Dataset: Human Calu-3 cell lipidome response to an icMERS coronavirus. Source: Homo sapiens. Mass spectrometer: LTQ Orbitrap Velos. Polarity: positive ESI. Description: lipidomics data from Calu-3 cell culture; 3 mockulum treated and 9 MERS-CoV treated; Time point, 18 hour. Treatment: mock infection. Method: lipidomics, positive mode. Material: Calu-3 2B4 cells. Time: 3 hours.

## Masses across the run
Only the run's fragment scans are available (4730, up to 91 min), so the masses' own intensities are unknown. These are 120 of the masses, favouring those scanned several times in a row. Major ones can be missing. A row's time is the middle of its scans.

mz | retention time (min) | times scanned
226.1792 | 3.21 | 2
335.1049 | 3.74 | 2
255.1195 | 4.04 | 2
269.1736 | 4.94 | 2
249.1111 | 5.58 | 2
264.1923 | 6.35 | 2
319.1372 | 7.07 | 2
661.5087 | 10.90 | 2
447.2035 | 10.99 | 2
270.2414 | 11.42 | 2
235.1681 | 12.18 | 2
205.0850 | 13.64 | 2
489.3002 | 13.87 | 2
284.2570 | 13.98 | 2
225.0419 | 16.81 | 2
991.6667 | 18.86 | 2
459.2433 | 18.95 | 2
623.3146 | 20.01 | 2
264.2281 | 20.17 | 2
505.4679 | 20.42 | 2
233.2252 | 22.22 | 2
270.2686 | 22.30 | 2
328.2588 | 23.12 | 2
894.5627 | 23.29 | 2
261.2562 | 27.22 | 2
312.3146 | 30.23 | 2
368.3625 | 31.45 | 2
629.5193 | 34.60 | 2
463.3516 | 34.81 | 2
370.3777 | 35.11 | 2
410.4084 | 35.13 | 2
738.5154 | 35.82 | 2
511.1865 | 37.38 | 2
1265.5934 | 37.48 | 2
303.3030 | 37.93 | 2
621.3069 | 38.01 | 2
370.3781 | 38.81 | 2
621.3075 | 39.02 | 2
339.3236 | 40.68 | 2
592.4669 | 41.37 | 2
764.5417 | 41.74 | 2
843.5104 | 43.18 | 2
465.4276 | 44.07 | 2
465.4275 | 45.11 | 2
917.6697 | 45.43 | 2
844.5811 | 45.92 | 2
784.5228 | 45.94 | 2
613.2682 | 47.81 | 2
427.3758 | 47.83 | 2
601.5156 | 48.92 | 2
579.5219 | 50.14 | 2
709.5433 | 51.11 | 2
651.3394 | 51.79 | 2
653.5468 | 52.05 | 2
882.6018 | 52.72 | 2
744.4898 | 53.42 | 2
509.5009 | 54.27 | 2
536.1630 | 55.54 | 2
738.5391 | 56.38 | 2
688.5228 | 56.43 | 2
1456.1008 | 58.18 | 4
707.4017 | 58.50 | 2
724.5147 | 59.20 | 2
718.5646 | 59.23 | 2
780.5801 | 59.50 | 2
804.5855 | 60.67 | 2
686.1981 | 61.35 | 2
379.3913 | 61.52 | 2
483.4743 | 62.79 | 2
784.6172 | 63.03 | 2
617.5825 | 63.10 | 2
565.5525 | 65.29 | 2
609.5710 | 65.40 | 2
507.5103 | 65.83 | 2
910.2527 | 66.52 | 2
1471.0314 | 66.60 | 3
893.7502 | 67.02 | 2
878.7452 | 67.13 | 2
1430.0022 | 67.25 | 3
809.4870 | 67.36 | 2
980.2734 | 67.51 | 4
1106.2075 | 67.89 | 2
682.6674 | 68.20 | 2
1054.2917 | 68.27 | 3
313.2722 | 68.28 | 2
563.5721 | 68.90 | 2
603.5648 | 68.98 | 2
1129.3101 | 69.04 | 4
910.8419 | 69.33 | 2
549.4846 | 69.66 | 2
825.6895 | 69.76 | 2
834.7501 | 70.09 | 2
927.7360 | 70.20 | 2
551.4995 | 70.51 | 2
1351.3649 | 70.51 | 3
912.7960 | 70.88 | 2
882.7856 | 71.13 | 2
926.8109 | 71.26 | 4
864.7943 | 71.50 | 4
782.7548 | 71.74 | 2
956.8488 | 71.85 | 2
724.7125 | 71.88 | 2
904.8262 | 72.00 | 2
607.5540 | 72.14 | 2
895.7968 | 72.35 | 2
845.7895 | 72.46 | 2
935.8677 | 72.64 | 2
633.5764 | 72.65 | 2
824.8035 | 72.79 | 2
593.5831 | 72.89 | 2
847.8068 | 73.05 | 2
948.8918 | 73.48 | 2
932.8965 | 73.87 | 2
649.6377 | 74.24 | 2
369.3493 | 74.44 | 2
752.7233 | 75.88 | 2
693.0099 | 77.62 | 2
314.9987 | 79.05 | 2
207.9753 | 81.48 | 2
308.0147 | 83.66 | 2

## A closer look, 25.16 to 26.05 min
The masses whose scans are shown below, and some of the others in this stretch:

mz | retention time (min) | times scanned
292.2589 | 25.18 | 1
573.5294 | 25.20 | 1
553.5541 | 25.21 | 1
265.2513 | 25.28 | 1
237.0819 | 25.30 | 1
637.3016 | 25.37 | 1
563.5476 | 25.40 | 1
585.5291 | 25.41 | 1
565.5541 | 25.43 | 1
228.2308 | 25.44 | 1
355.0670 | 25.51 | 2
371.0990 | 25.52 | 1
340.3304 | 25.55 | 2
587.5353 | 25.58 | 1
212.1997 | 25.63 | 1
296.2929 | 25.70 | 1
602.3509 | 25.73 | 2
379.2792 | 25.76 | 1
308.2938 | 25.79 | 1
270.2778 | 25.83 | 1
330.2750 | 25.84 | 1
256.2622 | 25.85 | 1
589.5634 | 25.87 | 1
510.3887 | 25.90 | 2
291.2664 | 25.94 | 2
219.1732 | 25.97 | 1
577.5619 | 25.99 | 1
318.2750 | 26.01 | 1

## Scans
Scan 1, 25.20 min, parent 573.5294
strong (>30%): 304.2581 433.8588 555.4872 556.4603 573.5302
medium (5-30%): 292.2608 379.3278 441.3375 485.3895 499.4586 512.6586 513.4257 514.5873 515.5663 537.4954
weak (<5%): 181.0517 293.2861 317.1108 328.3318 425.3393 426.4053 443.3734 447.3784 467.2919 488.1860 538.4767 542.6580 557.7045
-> The ion is C35H70N2NaO2+. This ion alone may not settle the call.

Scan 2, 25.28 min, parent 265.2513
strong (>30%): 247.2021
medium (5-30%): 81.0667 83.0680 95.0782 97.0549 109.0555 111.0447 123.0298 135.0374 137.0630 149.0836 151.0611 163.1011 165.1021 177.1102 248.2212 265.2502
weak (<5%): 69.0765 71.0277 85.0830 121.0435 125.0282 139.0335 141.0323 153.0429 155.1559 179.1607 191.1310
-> The ion is C18H33O+. This scan alone may not settle the call. Some main peaks are unassigned, so the spectrum may be mixed.

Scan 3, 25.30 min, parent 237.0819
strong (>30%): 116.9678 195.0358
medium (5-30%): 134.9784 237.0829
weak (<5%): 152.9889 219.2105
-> Likely inorganic or metal-containing ion.

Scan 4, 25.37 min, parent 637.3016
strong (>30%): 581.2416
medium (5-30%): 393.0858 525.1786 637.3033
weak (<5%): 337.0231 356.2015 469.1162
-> Precursor loses C4H8 to 581.2416. Tentative formulas, best first: C33H49O10S+, score 0.34.

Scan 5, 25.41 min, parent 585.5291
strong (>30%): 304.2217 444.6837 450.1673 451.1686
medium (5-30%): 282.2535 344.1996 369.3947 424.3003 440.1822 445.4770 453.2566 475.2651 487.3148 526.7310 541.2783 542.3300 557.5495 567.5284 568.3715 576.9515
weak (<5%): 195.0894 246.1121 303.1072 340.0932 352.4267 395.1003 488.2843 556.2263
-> The ion is C36H70N2NaO2+. This ion alone may not settle the call. Some main peaks are unassigned, so the spectrum may be mixed.

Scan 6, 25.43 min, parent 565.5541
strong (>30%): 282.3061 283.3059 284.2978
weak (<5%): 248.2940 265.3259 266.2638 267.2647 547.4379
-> Ion formula probably C36H71N2O2+. The selected precursor is its M+2 isotope peak.

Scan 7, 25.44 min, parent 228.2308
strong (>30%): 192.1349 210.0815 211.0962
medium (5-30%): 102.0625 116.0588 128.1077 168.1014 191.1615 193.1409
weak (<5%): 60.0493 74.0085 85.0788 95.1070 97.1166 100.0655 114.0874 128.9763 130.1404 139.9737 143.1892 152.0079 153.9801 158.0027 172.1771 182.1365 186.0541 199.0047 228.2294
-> Ion formula probably C14H30NO+. This scan alone may not settle the call. Some main peaks are unassigned, so the spectrum may be mixed.

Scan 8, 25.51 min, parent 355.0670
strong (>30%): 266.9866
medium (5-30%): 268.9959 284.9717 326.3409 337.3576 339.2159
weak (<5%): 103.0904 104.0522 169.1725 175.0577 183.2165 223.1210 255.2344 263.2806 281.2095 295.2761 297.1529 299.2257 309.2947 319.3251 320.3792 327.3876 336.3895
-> Likely inorganic or metal-containing ion.

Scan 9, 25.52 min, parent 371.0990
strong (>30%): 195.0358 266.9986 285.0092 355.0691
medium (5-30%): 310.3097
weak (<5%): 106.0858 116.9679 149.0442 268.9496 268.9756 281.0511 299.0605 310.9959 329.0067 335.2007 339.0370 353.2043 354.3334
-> Likely siloxane background ion.

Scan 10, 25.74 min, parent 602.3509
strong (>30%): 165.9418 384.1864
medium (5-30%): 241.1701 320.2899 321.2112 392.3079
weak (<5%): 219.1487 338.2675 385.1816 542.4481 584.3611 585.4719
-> The ion is C34H49N3NaO5+. This scan alone may not settle the call.

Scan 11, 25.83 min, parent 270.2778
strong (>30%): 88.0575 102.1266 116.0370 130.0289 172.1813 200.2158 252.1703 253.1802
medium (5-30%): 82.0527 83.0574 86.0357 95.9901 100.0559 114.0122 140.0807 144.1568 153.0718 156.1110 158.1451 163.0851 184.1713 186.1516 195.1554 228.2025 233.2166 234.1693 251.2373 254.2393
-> Ion formula probably C17H36NO+.

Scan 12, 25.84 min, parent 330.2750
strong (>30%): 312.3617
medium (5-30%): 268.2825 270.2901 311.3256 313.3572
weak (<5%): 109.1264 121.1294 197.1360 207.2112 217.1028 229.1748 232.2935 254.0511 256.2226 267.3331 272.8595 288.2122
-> The ion is C20H37NNaO+. This ion alone may not settle the call.

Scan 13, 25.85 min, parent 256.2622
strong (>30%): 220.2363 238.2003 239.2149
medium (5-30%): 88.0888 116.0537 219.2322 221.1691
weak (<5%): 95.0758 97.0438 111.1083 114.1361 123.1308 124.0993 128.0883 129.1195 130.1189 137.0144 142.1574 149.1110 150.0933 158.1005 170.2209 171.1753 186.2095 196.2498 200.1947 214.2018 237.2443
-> Ion formula probably C16H34NO+. Some main peaks are unassigned, so the spectrum may be mixed.

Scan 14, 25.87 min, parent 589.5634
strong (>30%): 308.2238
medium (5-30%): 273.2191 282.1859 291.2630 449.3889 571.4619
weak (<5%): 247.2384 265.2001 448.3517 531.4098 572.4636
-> Ion formula probably C38H73N2O2+. This scan alone may not settle the call.

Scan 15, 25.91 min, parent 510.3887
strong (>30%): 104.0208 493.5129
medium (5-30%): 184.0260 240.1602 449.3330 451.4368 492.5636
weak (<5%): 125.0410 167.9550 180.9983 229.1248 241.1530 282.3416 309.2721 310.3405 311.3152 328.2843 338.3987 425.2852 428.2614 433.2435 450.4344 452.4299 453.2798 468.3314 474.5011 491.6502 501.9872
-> Ion formula probably C26H57NO6P+. Some main peaks are unassigned, so the spectrum may be mixed.

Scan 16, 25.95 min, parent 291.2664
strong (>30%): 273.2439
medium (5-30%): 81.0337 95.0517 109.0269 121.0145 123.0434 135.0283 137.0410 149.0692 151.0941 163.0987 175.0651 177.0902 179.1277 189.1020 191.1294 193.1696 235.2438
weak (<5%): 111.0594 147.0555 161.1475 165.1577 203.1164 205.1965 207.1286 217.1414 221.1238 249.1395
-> Ion formula probably C20H35O+. This scan alone may not settle the call. Some main peaks are unassigned, so the spectrum may be mixed.

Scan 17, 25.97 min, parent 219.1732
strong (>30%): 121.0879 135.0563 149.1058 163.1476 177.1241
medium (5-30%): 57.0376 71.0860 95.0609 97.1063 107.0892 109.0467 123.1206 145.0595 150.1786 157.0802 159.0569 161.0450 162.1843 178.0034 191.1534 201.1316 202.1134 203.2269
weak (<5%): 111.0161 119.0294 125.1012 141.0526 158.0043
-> Ion formula probably C15H23O+. Some main peaks are unassigned, so the spectrum may be mixed.

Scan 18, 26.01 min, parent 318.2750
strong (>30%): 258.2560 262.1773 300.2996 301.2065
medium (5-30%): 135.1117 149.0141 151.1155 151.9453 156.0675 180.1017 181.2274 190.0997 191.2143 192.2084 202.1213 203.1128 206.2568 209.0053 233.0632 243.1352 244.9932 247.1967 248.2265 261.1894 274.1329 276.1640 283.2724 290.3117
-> Ion formula probably C19H37NNaO+. This ion alone may not settle the call. Some main peaks are unassigned, so the spectrum may be mixed.

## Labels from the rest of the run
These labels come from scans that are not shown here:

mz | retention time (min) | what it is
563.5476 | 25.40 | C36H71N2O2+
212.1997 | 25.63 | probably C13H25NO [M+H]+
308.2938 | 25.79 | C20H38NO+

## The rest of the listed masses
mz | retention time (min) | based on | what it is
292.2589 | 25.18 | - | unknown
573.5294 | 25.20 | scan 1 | probably C35H70N2NaO2+
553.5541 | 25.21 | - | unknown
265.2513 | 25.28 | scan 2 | probably C18H33O+ (the spectrum may be mixed)
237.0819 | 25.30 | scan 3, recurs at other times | probably an inorganic or metal-containing ion (perhaps background, or a peak's tail)
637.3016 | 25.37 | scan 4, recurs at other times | unknown (perhaps background, or a peak's tail)
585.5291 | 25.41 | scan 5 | probably C36H70N2NaO2+ (the spectrum may be mixed)
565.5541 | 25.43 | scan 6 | perhaps an isotope peak of C36H71N2O2+
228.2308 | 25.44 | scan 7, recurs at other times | tentatively C14H30NO+ (the spectrum may be mixed) (perhaps background, or a peak's tail)
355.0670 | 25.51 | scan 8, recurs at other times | probably an inorganic or metal-containing ion (perhaps background, or a peak's tail)
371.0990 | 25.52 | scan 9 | probably a siloxane background ion
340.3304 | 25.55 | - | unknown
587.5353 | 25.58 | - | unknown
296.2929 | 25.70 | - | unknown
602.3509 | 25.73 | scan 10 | probably C34H49N3NaO5+
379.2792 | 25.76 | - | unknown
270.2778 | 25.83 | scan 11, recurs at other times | tentatively C17H36NO+ (perhaps background, or a peak's tail)
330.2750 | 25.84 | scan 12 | probably C20H37NNaO+
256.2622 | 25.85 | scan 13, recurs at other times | tentatively C16H34NO+ (the spectrum may be mixed) (perhaps background, or a peak's tail)
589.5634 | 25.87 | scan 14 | tentatively C38H73N2O2+
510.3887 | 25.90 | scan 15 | tentatively C26H57NO6P+ (the spectrum may be mixed)
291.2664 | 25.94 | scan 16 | tentatively C20H35O+ (the spectrum may be mixed)
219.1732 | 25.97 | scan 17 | tentatively C15H23O+ (the spectrum may be mixed)
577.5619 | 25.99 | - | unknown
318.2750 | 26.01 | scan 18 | tentatively C19H37NNaO+ (the spectrum may be mixed)